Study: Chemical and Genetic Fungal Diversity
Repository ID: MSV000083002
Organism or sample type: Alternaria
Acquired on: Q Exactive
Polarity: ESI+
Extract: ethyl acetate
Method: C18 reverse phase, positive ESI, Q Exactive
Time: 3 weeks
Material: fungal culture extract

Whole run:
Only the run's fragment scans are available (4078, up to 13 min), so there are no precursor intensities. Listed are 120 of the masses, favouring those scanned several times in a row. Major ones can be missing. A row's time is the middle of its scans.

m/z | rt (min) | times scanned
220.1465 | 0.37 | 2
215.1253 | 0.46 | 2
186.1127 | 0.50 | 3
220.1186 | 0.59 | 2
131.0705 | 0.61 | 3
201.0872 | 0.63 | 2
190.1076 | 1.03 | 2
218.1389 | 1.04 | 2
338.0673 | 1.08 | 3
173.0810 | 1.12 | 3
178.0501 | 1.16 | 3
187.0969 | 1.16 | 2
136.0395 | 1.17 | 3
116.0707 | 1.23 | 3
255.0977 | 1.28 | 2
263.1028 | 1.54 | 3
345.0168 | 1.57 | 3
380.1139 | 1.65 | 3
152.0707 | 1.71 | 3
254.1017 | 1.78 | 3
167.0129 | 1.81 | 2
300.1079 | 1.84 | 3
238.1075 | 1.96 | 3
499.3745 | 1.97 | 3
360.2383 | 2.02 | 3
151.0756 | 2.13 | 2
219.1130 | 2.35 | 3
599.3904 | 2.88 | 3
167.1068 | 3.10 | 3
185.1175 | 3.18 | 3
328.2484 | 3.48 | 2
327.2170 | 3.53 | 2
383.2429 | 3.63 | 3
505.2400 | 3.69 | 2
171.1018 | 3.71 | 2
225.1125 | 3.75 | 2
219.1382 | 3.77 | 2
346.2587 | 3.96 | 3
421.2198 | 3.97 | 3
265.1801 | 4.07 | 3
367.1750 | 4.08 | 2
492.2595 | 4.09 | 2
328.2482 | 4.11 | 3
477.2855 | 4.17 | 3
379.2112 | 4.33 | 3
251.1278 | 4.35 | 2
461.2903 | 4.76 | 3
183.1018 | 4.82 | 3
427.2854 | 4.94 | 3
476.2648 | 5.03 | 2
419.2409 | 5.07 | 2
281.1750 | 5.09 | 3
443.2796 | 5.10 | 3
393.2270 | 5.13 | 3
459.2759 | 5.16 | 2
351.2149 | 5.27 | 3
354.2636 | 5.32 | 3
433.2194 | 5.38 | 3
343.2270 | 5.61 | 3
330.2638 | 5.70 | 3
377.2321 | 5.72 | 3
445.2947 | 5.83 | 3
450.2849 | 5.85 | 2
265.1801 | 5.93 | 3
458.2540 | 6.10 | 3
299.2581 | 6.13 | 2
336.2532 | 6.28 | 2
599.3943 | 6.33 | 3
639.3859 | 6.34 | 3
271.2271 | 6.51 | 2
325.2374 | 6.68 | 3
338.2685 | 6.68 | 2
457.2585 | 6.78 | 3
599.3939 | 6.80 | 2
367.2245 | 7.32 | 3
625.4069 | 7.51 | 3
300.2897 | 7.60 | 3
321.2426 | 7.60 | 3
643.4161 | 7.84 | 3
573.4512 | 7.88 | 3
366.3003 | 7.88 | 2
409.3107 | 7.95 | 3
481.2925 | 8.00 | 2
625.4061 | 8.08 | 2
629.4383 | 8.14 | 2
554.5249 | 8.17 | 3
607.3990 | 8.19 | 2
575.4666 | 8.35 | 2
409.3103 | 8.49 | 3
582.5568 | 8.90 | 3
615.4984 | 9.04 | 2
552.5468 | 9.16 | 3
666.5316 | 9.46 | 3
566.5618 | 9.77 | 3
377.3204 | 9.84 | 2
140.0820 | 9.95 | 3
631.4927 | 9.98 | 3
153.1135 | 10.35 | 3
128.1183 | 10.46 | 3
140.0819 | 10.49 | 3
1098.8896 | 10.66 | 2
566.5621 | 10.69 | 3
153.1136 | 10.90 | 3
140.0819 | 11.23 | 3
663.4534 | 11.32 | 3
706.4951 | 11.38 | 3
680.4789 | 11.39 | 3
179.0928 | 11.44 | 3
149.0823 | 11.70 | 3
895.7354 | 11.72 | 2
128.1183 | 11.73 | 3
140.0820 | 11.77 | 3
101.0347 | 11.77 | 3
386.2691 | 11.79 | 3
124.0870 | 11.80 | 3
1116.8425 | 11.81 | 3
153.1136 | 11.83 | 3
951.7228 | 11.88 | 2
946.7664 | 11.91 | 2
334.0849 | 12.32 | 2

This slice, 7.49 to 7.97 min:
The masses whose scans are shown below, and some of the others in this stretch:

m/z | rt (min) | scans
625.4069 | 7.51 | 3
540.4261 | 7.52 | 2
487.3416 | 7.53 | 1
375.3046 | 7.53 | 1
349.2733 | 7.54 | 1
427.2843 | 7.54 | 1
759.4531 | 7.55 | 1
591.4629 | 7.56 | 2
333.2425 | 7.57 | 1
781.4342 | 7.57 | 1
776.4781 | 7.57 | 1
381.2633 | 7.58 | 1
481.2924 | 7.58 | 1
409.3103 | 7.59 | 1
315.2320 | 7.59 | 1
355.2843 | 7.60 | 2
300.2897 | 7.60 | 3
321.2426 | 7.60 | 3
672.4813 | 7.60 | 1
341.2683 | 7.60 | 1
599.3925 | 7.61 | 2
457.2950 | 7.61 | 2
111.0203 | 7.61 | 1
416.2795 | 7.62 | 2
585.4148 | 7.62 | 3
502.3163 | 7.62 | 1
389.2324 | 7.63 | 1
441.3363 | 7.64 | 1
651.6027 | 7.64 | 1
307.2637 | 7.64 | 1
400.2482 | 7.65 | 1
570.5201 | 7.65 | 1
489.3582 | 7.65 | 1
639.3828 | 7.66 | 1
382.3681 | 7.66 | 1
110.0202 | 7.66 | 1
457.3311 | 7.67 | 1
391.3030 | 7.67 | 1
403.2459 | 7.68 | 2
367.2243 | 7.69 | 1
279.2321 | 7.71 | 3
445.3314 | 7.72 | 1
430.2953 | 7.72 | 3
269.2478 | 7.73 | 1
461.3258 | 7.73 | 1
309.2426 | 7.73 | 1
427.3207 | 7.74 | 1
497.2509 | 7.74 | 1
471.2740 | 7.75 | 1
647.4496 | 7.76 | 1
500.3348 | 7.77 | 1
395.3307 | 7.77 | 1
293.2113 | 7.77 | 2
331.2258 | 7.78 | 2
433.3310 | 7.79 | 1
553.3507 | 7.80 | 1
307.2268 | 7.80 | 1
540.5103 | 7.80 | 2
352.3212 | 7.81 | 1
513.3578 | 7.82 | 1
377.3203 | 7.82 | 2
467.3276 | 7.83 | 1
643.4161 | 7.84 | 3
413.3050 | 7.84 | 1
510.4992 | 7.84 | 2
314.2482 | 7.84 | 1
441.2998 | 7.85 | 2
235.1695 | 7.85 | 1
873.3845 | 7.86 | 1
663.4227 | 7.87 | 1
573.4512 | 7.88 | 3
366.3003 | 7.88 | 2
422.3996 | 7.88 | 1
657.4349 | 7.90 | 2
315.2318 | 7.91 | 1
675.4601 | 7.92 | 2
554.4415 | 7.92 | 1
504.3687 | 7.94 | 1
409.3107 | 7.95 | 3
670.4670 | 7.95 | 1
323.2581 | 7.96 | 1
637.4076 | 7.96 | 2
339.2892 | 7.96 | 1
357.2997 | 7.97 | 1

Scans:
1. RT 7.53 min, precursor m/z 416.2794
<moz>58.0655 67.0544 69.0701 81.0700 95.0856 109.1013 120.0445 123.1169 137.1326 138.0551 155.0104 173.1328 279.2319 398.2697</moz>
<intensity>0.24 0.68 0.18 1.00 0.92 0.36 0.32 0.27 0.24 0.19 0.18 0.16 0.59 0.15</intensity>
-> Likely formula C25H37NO4 ([M+H]+, ion C25H38NO4+). Confidence 0.87.
Peaks: 58.0655 = C3H8N+; 67.0544 = C5H7+; 69.0701 = C5H9+; 81.0700 = C6H9+; 95.0856 = C7H11+; 109.1013 = C8H13+; 120.0445 = C7H6NO+; 123.1169 = C9H15+; 137.1326 = C10H17+; 138.0551 = C7H8NO2+; 173.1328 = C13H17+; 279.2319 = C18H31O2+; 398.2697 = C25H36NO3+

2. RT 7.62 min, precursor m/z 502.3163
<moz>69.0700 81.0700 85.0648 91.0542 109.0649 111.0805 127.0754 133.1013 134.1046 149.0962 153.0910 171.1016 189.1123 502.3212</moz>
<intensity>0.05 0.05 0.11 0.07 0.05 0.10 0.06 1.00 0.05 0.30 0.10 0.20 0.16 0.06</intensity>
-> [M+NH4]+ of C29H40O6; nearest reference CCCc1ccc(C2OC(C(O)CO)C3OC(c4ccc(CCC)cc4)OC(CCC)C3O2)cc1, or a close isomer.
Peaks: 85.0648 = C5H9O+; 91.0542 = C7H7+; 109.0649 = C7H9O+; 149.0962 = C10H13O+; 153.0910 = C9H13O2+; 171.1016 = C9H15O3+; 189.1123 = C9H17O4+; 502.3212 = precursor

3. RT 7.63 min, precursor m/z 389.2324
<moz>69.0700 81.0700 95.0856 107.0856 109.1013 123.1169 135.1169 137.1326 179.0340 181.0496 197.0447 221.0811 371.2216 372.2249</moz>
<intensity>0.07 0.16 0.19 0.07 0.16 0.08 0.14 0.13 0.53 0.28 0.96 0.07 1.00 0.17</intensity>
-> Ion formula C23H33O5+; adduct and structure open. Confidence 0.99.
Peaks: 69.0700 = C5H9+; 81.0700 = C6H9+; 95.0856 = C7H11+; 107.0856 = C8H11+; 109.1013 = C8H13+; 123.1169 = C9H15+; 135.1169 = C10H15+; 137.1326 = C10H17+; 179.0340 = C9H7O4+; 181.0496 = C9H9O4+; 197.0447 = C9H9O5+; 221.0811 = C12H13O4+; 371.2216 = C23H31O4+

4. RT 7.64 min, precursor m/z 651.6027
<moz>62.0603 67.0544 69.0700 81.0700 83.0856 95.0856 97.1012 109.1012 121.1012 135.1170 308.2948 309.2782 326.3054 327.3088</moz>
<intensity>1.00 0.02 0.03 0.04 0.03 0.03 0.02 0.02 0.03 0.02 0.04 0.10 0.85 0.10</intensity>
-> Ion formula C40H79N2O4+; adduct and structure open. Confidence 1.00.
Peaks: 62.0603 = C2H8NO+; 308.2948 = C20H38NO+; 309.2782 = C20H37O2+; 326.3054 = C20H40NO2+

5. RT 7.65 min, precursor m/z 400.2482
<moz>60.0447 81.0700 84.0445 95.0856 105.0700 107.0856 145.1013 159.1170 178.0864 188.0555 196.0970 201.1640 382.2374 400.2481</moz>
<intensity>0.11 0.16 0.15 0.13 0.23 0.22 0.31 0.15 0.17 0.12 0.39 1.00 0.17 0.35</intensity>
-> C24H33NO4, [M+H]+: Altersetin or an isomer (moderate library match). CC=CC=CC1C=CC2CC(C)CCC2C1(C)C(O)=C1C(=O)C(C(C)O)N=C1O Could also be CC=CC=CC1C=CC2CC(C)CCC2C1(C)C(=O)c1c(O)[nH]c(C(C)O)c1O. (Organoheterocyclic compounds / Pyrrolines).
Peaks: 81.0700 = C6H9+; 84.0445 = C4H6NO+; 95.0856 = C7H11+; 105.0700 = C8H9+; 107.0856 = C8H11+; 145.1013 = C11H13+; 159.1170 = C12H15+; 178.0864 = C10H12NO2+; 196.0970 = C10H14NO3+; 201.1640 = C15H21+; 382.2374 = C24H32NO3+; 400.2481 = precursor

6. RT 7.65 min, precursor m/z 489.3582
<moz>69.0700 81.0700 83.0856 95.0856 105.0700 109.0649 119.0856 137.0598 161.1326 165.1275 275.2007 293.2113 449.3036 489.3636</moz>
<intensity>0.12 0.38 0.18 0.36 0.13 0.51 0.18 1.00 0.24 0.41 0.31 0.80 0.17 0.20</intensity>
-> Ion formula C30H49O5+; adduct and structure open. Confidence 0.98.
Peaks: 69.0700 = C5H9+; 81.0700 = C6H9+; 83.0856 = C6H11+; 95.0856 = C7H11+; 105.0700 = C8H9+; 109.0649 = C7H9O+; 119.0856 = C9H11+; 137.0598 = C8H9O2+; 161.1326 = C12H17+; 165.1275 = C11H17O+; 275.2007 = C18H27O2+; 293.2113 = C18H29O3+; 489.3636 = precursor

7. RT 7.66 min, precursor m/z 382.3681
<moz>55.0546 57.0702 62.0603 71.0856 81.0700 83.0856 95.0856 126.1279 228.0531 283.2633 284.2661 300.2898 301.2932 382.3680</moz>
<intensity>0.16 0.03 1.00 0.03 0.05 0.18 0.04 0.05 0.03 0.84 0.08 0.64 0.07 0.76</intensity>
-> Level 3: NAE 22:1 | C24H47NO2 | [M+H]+.
Peaks: 55.0546 = C4H7+; 62.0603 = C2H8NO+; 81.0700 = C6H9+; 83.0856 = C6H11+; 95.0856 = C7H11+; 126.1279 = C8H16N+; 283.2633 = C18H35O2+; 300.2898 = C18H38NO2+; 382.3680 = precursor

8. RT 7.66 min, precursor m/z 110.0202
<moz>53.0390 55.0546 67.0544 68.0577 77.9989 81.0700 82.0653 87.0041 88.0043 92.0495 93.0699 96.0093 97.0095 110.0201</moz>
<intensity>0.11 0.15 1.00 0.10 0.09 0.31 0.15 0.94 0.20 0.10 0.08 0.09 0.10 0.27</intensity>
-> Reads as inorganic or metal-containing ion. A better scan would help confirm this. Confidence 0.89.

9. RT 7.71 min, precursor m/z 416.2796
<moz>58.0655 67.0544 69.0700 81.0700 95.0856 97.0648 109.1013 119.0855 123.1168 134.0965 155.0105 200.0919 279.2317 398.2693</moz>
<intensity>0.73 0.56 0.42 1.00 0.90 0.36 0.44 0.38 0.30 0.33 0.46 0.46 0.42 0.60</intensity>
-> Ion formula C25H38NO4+; adduct and structure open. A better scan would help confirm this. Confidence 0.96.
Peaks: 58.0655 = C3H8N+; 67.0544 = C5H7+; 69.0700 = C5H9+; 81.0700 = C6H9+; 95.0856 = C7H11+; 97.0648 = C6H9O+; 109.1013 = C8H13+; 119.0855 = C9H11+; 123.1168 = C9H15+; 134.0965 = C9H12N+; 200.0919 = C9H14NO4+; 279.2317 = C18H31O2+; 398.2693 = C25H36NO3+

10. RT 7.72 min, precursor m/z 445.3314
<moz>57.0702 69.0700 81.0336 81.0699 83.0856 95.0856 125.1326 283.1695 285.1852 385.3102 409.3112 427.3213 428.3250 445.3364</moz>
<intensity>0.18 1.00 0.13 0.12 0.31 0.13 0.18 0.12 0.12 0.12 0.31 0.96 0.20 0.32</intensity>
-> Ion formula C28H45O4+; adduct and structure open. Confidence 1.00.
Peaks: 57.0702 = C4H9+; 69.0700 = C5H9+; 81.0336 = C5H5O+; 81.0699 = C6H9+; 83.0856 = C6H11+; 95.0856 = C7H11+; 125.1326 = C9H17+; 285.1852 = C19H25O2+; 385.3102 = C26H41O2+; 409.3112 = C28H41O2+; 427.3213 = C28H43O3+; 445.3364 = precursor

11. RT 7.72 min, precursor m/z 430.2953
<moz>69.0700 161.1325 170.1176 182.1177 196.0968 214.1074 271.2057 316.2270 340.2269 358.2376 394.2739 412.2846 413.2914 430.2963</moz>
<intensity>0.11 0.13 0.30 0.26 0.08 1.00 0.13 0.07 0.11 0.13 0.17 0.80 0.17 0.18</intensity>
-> Level 2: C26H39NO4 | [M+H]+ | CCC(C)c1c(O)c(C(=O)C2C3C(C)CC(C)CC3C=CC2C2(C)OC2C)c(O)n1C Stereochemistry is not determined.
Peaks: 69.0700 = C5H9+; 161.1325 = C12H17+; 170.1176 = C9H16NO2+ (*c1c(O)c(C(C)CC)n(C)c1O); 182.1177 = C10H16NO2+; 196.0968 = C10H14NO3+ (*C(=O)c1c(O)c(C(C)CC)n(C)c1O); 214.1074 = C10H16NO4+; 316.2270 = C20H30NO2+; 340.2269 = C22H30NO2+; 358.2376 = C22H32NO3+ (*C1C=CC2CC(C)CC(C)C2C1C(=O)c1c(O)c(C(C)CC)n(C)c1O); 394.2739 = C26H36NO2+; 412.2846 = C26H38NO3+; 430.2963 = precursor

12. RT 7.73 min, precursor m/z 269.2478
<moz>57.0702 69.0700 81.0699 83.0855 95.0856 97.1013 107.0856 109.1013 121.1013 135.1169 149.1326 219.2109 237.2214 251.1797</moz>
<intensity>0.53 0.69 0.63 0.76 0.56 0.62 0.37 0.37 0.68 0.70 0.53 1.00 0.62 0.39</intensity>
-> Ion formula C17H33O2+; adduct and structure open. Confidence 1.00. Class: Fatty Acyls.
Possible structures for C17H34O3 [M+H-H2O]+ (probability): methyl 7-hydroxyhexadecanoate, CCCCCCCCCC(O)CCCCCC(=O)OC, p=0.07; methyl 10-hydroxyhexadecanoate, CCCCCCC(O)CCCCCCCCC(=O)OC, p=0.07; methyl 8-hydroxyhexadecanoate, CCCCCCCCC(O)CCCCCCC(=O)OC, p=0.06; methyl 6-hydroxyhexadecanoate, CCCCCCCCCCC(O)CCCCC(=O)OC, p=0.05; methyl 9-hydroxyhexadecanoate, CCCCCCCC(O)CCCCCCCC(=O)OC, p=0.03; none of these, p=0.72
Peaks: 57.0702 = C4H9+; 69.0700 = C5H9+; 81.0699 = C6H9+; 83.0855 = C6H11+; 95.0856 = C7H11+; 97.1013 = C7H13+; 107.0856 = C8H11+; 109.1013 = C8H13+; 135.1169 = C10H15+; 219.2109 = C16H27+; 237.2214 = C16H29O+

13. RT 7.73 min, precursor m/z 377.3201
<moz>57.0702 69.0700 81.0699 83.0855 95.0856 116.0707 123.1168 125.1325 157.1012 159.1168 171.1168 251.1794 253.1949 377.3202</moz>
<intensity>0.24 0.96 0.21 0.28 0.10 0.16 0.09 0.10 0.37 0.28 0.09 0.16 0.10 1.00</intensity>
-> Ion formula C28H41+; adduct and structure open. Confidence 0.99.
Peaks: 57.0702 = C4H9+; 69.0700 = C5H9+; 81.0699 = C6H9+; 83.0855 = C6H11+; 95.0856 = C7H11+; 123.1168 = C9H15+; 125.1325 = C9H17+; 157.1012 = C12H13+; 159.1168 = C12H15+; 171.1168 = C13H15+; 251.1794 = C19H23+; 253.1949 = C19H25+; 377.3202 = precursor

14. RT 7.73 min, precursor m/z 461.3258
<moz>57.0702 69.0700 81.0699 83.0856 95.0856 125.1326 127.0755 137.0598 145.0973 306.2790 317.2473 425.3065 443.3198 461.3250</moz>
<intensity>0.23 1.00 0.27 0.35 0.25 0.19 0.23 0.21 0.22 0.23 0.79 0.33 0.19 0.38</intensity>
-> Ion formula C28H45O5+; adduct and structure open. Confidence 0.99.
Peaks: 57.0702 = C4H9+; 69.0700 = C5H9+; 81.0699 = C6H9+; 83.0856 = C6H11+; 95.0856 = C7H11+; 125.1326 = C9H17+; 127.0755 = C7H11O2+; 137.0598 = C8H9O2+; 317.2473 = C21H33O2+; 425.3065 = C28H41O3+; 461.3250 = precursor

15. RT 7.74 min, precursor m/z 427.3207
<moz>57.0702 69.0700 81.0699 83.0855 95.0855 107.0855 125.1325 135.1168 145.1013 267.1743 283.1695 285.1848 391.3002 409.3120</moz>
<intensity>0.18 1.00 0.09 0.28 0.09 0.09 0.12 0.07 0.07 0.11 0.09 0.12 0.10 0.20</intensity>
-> Ion formula C28H43O3+; adduct and structure open. Confidence 1.00.
Peaks: 57.0702 = C4H9+; 69.0700 = C5H9+; 81.0699 = C6H9+; 83.0855 = C6H11+; 95.0855 = C7H11+; 107.0855 = C8H11+; 125.1325 = C9H17+; 135.1168 = C10H15+; 145.1013 = C11H13+; 267.1743 = C19H23O+; 283.1695 = C19H23O2+; 285.1848 = C19H25O2+; 391.3002 = C28H39O+

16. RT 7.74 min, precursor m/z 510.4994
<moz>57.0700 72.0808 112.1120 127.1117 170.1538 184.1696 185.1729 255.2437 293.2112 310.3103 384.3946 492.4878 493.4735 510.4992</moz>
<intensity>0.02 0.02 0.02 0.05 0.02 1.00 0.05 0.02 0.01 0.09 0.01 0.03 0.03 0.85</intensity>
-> Likely formula C31H63N3O2 ([M+H]+, ion C31H64N3O2+). Confidence 0.98. Class: Fatty Acyls.
Possible structures for C31H63N3O2 [M+H]+ (probability): CCCCCCCCCCCCCCCC(=O)NCCCCNCCCNC(=O)CCCCCCC (in silico), p=0.20; none of these, p=0.80
Peaks: 127.1117 = C8H15O+; 184.1696 = C11H22NO+; 310.3103 = C20H40NO+; 510.4992 = precursor

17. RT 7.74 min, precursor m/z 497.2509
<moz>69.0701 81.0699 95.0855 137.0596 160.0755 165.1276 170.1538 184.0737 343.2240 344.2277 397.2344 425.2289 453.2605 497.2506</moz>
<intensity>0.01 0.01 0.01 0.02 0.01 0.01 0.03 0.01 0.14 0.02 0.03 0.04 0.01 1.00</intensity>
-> Small ions: 170.1538 C10H20NO+, 165.1276 C11H17O+, 95.0855 C7H11+, 81.0699 C6H9+, 69.0701 C5H9+. Formula candidates: C25H41N2O4S2+, score 0.48. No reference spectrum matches.

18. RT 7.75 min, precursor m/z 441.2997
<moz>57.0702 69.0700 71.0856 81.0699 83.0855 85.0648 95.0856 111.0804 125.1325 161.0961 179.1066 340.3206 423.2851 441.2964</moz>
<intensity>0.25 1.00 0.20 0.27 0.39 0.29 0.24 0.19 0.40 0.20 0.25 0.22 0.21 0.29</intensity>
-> Ion formula C28H41O4+; adduct and structure open. Confidence 0.99.
Peaks: 57.0702 = C4H9+; 69.0700 = C5H9+; 71.0856 = C5H11+; 81.0699 = C6H9+; 83.0855 = C6H11+; 85.0648 = C5H9O+; 95.0856 = C7H11+; 111.0804 = C7H11O+; 125.1325 = C9H17+; 161.0961 = C11H13O+; 179.1066 = C11H15O2+; 441.2964 = precursor

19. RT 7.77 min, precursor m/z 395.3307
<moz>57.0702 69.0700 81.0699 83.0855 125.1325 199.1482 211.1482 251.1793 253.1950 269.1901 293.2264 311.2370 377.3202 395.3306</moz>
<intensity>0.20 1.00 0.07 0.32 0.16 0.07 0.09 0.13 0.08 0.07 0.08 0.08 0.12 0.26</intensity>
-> Ion formula C28H43O+; adduct and structure open. Confidence 1.00. Class: Steroids and steroid derivatives.
Peaks: 57.0702 = C4H9+; 69.0700 = C5H9+; 81.0699 = C6H9+; 83.0855 = C6H11+; 125.1325 = C9H17+; 199.1482 = C15H19+; 211.1482 = C16H19+; 251.1793 = C19H23+; 253.1950 = C19H25+; 269.1901 = C19H25O+; 293.2264 = C22H29+; 311.2370 = C22H31O+; 377.3202 = C28H41+; 395.3306 = precursor

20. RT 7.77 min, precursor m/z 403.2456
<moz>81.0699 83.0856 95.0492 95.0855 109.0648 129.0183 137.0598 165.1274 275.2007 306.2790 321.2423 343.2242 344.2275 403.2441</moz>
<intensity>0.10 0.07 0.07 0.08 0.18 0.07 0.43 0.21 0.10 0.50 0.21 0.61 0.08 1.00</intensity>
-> Likely formula C22H36O5 ([M+Na]+, ion C22H36NaO5+). Confidence 0.97.
Peaks: 81.0699 = C6H9+; 83.0856 = C6H11+; 95.0492 = C6H7O+; 95.0855 = C7H11+; 109.0648 = C7H9O+; 129.0183 = C5H5O4+; 137.0598 = C8H9O2+; 165.1274 = C11H17O+; 275.2007 = C18H27O2+; 321.2423 = C20H33O3+; 343.2242 = C20H32NaO3+; 403.2441 = precursor

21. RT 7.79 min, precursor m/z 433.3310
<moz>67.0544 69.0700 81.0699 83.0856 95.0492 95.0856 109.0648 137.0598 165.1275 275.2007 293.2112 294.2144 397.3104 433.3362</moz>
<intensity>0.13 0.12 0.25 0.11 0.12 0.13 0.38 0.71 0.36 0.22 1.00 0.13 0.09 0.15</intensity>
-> The ion is best explained as C27H45O4+.
Peaks: 67.0544 = C5H7+; 69.0700 = C5H9+; 81.0699 = C6H9+; 83.0856 = C6H11+; 95.0492 = C6H7O+; 95.0856 = C7H11+; 109.0648 = C7H9O+; 137.0598 = C8H9O2+; 165.1275 = C11H17O+; 275.2007 = C18H27O2+; 293.2112 = C18H29O3+; 397.3104 = C27H41O2+; 433.3362 = precursor

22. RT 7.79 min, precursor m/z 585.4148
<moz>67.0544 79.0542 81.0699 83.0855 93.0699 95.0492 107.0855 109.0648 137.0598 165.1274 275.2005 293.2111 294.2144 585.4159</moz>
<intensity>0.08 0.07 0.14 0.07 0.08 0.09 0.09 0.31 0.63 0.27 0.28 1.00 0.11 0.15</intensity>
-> Ion formula C36H57O6+; adduct and structure open. Confidence 0.96.
Peaks: 67.0544 = C5H7+; 79.0542 = C6H7+; 81.0699 = C6H9+; 83.0855 = C6H11+; 93.0699 = C7H9+; 95.0492 = C6H7O+; 107.0855 = C8H11+; 109.0648 = C7H9O+; 137.0598 = C8H9O2+; 165.1274 = C11H17O+; 275.2005 = C18H27O2+; 293.2111 = C18H29O3+; 585.4159 = precursor

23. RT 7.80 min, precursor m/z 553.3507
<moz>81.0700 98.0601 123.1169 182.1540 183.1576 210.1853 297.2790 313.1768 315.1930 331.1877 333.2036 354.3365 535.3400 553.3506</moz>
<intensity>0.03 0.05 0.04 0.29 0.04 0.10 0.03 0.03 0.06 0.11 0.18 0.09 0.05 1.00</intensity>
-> Precursor loses H2O to 535.3400. Small ions: 123.1169 C9H15+, 98.0601 C5H8NO+, 81.0700 C6H9+. No confident formula. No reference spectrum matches.

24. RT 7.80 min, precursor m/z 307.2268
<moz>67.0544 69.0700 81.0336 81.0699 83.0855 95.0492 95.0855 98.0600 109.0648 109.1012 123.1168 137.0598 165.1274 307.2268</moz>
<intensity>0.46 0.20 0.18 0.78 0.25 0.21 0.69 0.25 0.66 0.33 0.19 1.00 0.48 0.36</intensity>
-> Ion formula C19H31O3+; adduct and structure open. Confidence 1.00.
Peaks: 67.0544 = C5H7+; 69.0700 = C5H9+; 81.0336 = C5H5O+; 81.0699 = C6H9+; 83.0855 = C6H11+; 95.0492 = C6H7O+; 95.0855 = C7H11+; 109.0648 = C7H9O+; 109.1012 = C8H13+; 123.1168 = C9H15+; 137.0598 = C8H9O2+; 165.1274 = C11H17O+; 307.2268 = precursor

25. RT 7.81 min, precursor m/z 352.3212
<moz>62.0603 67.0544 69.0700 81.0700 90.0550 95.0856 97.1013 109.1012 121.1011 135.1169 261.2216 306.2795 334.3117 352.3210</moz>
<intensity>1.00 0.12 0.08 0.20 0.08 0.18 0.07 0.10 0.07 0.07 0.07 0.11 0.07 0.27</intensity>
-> Level 3: NAE 20:2 | C22H41NO2 | [M+H]+.
Peaks: 62.0603 = C2H8NO+; 67.0544 = C5H7+; 69.0700 = C5H9+; 81.0700 = C6H9+; 90.0550 = C3H8NO2+; 95.0856 = C7H11+; 97.1013 = C7H13+; 109.1012 = C8H13+; 135.1169 = C10H15+; 306.2795 = C20H36NO+; 334.3117 = C22H40NO+; 352.3210 = precursor

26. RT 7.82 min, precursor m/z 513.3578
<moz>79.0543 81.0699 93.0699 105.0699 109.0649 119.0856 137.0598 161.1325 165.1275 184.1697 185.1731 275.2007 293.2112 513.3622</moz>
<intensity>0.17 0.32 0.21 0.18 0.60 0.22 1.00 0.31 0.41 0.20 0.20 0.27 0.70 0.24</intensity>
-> Ion formula C32H49O5+; adduct and structure open. Confidence 0.98.
Peaks: 79.0543 = C6H7+; 81.0699 = C6H9+; 93.0699 = C7H9+; 105.0699 = C8H9+; 109.0649 = C7H9O+; 119.0856 = C9H11+; 137.0598 = C8H9O2+; 161.1325 = C12H17+; 165.1275 = C11H17O+; 275.2007 = C18H27O2+; 293.2112 = C18H29O3+; 513.3622 = precursor

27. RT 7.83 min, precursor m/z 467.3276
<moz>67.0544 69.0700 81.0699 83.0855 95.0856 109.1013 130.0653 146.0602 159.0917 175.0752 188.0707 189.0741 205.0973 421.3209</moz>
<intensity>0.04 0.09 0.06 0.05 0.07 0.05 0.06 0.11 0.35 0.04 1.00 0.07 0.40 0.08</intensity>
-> Likely formula C29H42N2O3 ([M+H]+, ion C29H43N2O3+). Confidence 0.94. Class: Carboxylic acids and derivatives.
Peaks: 69.0700 = C5H9+; 81.0699 = C6H9+; 83.0855 = C6H11+; 95.0856 = C7H11+; 109.1013 = C8H13+; 130.0653 = C9H8N+; 146.0602 = C9H8NO+; 159.0917 = C10H11N2+; 188.0707 = C11H10NO2+; 205.0973 = C11H13N2O2+; 421.3209 = C28H41N2O+

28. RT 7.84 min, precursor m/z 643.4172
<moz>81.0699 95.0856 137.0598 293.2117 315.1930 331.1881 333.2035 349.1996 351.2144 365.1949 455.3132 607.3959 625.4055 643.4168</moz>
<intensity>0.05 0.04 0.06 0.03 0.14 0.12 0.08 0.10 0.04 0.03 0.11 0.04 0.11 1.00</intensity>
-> Tentative composition C36H60NaO8+. A better scan would help confirm this. Confidence 0.72.
Peaks: 81.0699 = C6H9+; 95.0856 = C7H11+; 137.0598 = C8H9O2+; 293.2117 = C18H29O3+; 315.1930 = C18H28NaO3+; 331.1881 = C18H28NaO4+; 333.2035 = C18H30NaO4+; 349.1996 = C18H30NaO5+; 351.2144 = C18H32NaO5+; 455.3132 = C27H44NaO4+; 643.4168 = precursor

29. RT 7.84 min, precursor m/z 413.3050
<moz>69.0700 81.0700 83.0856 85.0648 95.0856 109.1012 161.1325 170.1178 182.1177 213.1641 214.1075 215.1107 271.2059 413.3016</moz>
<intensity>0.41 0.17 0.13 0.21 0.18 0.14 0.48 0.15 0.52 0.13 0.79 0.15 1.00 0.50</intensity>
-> Small ions: 170.1178 C9H16NO2+, 161.1325 C12H17+, 109.1012 C8H13+, 95.0856 C7H11+, 85.0648 C5H9O+, 83.0856 C6H11+, 81.0700 C6H9+, 69.0700 C5H9+. No confident formula. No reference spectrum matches.

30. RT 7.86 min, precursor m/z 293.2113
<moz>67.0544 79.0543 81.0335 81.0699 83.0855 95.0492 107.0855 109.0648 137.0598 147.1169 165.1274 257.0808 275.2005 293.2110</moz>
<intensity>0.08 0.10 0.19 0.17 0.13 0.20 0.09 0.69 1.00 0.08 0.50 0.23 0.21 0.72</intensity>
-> Ion formula C18H29O3+; adduct and structure open. Confidence 0.99.
Peaks: 67.0544 = C5H7+; 79.0543 = C6H7+; 81.0335 = C5H5O+; 81.0699 = C6H9+; 83.0855 = C6H11+; 95.0492 = C6H7O+; 107.0855 = C8H11+; 109.0648 = C7H9O+; 137.0598 = C8H9O2+; 147.1169 = C11H15+; 165.1274 = C11H17O+; 275.2005 = C18H27O2+; 293.2110 = precursor

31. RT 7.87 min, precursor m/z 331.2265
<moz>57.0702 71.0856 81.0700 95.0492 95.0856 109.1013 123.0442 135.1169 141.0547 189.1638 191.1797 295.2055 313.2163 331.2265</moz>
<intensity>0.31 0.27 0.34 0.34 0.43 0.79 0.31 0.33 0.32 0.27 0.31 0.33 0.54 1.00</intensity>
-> Ion formula C21H31O3+; adduct and structure open. Confidence 1.00. Class: Prenol lipids.
Peaks: 57.0702 = C4H9+; 71.0856 = C5H11+; 81.0700 = C6H9+; 95.0492 = C6H7O+; 95.0856 = C7H11+; 109.1013 = C8H13+; 123.0442 = C7H7O2+; 135.1169 = C10H15+; 141.0547 = C7H9O3+; 189.1638 = C14H21+; 191.1797 = C14H23+; 295.2055 = C21H27O+; 313.2163 = C21H29O2+; 331.2265 = precursor

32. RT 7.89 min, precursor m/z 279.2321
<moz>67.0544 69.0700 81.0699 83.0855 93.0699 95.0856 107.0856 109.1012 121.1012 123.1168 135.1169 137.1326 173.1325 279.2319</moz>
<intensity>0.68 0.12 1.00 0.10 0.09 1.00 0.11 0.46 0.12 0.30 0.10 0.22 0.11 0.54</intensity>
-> Ion formula C18H31O2+; adduct and structure open. Confidence 1.00. Class: Fatty Acyls.
Peaks: 67.0544 = C5H7+; 69.0700 = C5H9+; 81.0699 = C6H9+; 83.0855 = C6H11+; 93.0699 = C7H9+; 95.0856 = C7H11+; 107.0856 = C8H11+; 109.1012 = C8H13+; 123.1168 = C9H15+; 135.1169 = C10H15+; 137.1326 = C10H17+; 279.2319 = precursor

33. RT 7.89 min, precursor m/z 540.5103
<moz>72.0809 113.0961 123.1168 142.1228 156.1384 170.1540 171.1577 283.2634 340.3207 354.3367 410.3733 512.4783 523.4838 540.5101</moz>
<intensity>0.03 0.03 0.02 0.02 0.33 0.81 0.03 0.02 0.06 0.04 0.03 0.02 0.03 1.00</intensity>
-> Formula C32H65N3O3 ([M+H]+), rings plus double bonds: 2. No structure assigned.
Peaks: 113.0961 = C7H13O+; 156.1384 = C9H18NO+; 170.1540 = C10H20NO+; 340.3207 = C21H42NO2+; 354.3367 = C22H44NO2+; 540.5101 = precursor

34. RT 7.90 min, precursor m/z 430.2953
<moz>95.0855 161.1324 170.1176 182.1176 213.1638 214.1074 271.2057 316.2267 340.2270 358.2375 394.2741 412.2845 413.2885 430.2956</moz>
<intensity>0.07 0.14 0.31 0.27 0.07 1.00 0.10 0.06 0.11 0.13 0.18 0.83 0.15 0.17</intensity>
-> Level 2: C26H39NO4 | [M+H]+ | CCC(C)c1c(O)c(C(=O)C2C3C(C)CC(C)CC3C=CC2C2(C)OC2C)c(O)n1C.
Peaks: 95.0855 = C7H11+; 161.1324 = C12H17+; 170.1176 = C9H16NO2+ (*c1c(O)c(C(C)CC)n(C)c1O); 182.1176 = C10H16NO2+; 213.1638 = C16H21+; 214.1074 = C10H16NO4+; 316.2267 = C20H30NO2+; 340.2270 = C22H30NO2+; 358.2375 = C22H32NO3+ (*C1C=CC2CC(C)CC(C)C2C1C(=O)c1c(O)c(C(C)CC)n(C)c1O); 394.2741 = C26H36NO2+; 412.2845 = C26H38NO3+; 430.2956 = precursor

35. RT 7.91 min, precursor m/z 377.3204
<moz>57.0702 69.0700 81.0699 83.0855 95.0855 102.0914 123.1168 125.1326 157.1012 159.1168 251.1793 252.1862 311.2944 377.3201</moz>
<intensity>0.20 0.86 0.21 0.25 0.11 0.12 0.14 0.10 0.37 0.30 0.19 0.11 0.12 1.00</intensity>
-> Ion formula C28H41+; adduct and structure open. Confidence 0.99.
Possible structures for C28H44O2 [M+H-2H2O]+ (probability): CC1=C(C=CC2=CCCC3(C)C2CCC3C(C)C=CC(C)C(C)C)CC(O)CC1O, p=0.06; CC(C)C(C)C=CC(C)C1CCC2C3=C(CCC21C)C1(C)CCC(O)CC1(O)C=C3 (in silico), p=0.05; none of these, p=0.89
Peaks: 57.0702 = C4H9+; 69.0700 = C5H9+; 81.0699 = C6H9+; 83.0855 = C6H11+; 95.0855 = C7H11+; 123.1168 = C9H15+; 125.1326 = C9H17+; 157.1012 = C12H13+; 159.1168 = C12H15+; 251.1793 = C19H23+; 377.3201 = precursor

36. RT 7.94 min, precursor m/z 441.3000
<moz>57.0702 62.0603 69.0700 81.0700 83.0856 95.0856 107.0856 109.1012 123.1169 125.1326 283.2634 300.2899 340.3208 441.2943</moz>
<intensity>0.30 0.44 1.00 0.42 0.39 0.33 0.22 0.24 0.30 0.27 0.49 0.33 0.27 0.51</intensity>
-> Small ions: 125.1326 C9H17+, 123.1169 C9H15+, 109.1012 C8H13+, 107.0856 C8H11+, 95.0856 C7H11+, 83.0856 C6H11+, 81.0700 C6H9+, 69.0700 C5H9+, 62.0603 C2H8NO+, 57.0702 C4H9+. No confident formula. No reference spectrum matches.

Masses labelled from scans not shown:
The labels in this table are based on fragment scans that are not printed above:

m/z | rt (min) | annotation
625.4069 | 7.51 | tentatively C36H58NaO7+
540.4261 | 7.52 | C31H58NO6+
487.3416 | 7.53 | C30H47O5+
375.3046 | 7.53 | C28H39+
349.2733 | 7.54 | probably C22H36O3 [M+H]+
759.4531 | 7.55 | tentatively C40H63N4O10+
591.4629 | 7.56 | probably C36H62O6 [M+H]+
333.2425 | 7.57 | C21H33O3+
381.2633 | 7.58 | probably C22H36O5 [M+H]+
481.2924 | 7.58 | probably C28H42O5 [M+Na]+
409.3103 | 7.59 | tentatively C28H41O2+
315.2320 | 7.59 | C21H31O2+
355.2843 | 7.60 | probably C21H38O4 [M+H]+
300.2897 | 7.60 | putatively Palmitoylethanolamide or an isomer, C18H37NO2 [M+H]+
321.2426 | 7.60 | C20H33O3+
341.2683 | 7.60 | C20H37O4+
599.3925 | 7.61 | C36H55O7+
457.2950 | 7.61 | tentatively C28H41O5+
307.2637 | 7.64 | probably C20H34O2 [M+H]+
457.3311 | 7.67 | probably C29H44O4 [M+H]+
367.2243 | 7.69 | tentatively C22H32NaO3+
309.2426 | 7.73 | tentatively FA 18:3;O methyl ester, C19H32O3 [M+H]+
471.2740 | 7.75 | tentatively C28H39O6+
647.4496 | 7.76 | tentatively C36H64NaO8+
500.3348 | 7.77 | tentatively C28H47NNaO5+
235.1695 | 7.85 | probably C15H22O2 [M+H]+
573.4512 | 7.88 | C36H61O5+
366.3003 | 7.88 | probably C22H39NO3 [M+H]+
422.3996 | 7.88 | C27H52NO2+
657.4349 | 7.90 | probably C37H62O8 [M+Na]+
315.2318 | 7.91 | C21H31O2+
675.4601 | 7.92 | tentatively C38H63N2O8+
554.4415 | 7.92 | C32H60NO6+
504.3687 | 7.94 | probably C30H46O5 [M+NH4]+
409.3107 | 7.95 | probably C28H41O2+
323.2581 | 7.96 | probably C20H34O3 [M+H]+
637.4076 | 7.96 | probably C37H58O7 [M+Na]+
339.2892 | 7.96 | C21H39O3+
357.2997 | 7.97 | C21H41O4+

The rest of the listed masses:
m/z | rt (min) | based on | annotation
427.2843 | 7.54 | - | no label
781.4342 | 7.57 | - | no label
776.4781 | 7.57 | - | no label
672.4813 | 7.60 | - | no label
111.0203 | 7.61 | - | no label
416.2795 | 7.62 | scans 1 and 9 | probably C25H37NO4 [M+H]+
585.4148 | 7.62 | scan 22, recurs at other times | C36H57O6+ (perhaps background, or a peak's tail)
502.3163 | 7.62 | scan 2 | tentatively CCCc1ccc(C2OC(C(O)CO)C3OC(c4ccc(CCC)cc4)OC(CCC)C3O2)cc1 or an isomer, C29H40O6 [M+NH4]+
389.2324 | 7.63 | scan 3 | C23H33O5+
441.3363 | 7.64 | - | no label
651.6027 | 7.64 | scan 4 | C40H79N2O4+
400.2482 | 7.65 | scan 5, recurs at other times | tentatively Altersetin or an isomer, C24H33NO4 [M+H]+ (perhaps background, or a peak's tail)
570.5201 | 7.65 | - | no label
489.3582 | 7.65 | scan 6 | C30H49O5+
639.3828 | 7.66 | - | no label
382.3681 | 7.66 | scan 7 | NAE 22:1, C24H47NO2 [M+H]+
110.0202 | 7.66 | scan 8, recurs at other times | probably an inorganic or metal-containing ion (perhaps background, or a peak's tail)
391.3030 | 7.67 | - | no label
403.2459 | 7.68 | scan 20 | probably C22H36O5 [M+Na]+
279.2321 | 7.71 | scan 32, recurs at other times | C18H31O2+ (perhaps background, or a peak's tail)
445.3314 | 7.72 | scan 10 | C28H45O4+
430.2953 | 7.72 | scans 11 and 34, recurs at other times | putatively CCC(C)c1c(O)c(C(=O)C2C3C(C)CC(C)CC3C=CC2C2(C)OC2C)c(O)n1C, C26H39NO4 [M+H]+ (perhaps background, or a peak's tail)
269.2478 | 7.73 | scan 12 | C17H33O2+
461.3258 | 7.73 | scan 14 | C28H45O5+
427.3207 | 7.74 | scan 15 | C28H43O3+
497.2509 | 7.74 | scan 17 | no label
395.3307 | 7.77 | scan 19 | C28H43O+
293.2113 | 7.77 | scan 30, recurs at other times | C18H29O3+ (perhaps background, or a peak's tail)
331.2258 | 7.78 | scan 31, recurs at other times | C21H31O3+ (perhaps background, or a peak's tail)
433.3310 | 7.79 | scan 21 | C27H45O4+
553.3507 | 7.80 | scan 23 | no label
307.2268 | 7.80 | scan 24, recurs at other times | C19H31O3+ (perhaps background, or a peak's tail)
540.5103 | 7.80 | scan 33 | probably C32H65N3O3 [M+H]+
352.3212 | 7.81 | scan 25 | NAE 20:2, C22H41NO2 [M+H]+
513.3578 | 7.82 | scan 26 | C32H49O5+
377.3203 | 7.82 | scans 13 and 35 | C28H41+
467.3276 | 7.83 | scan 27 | probably C29H42N2O3 [M+H]+
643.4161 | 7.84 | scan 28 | tentatively C36H60NaO8+
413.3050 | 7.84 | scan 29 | no label
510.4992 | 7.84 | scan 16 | probably C31H63N3O2 [M+H]+
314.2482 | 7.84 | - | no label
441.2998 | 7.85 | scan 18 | C28H41O4+
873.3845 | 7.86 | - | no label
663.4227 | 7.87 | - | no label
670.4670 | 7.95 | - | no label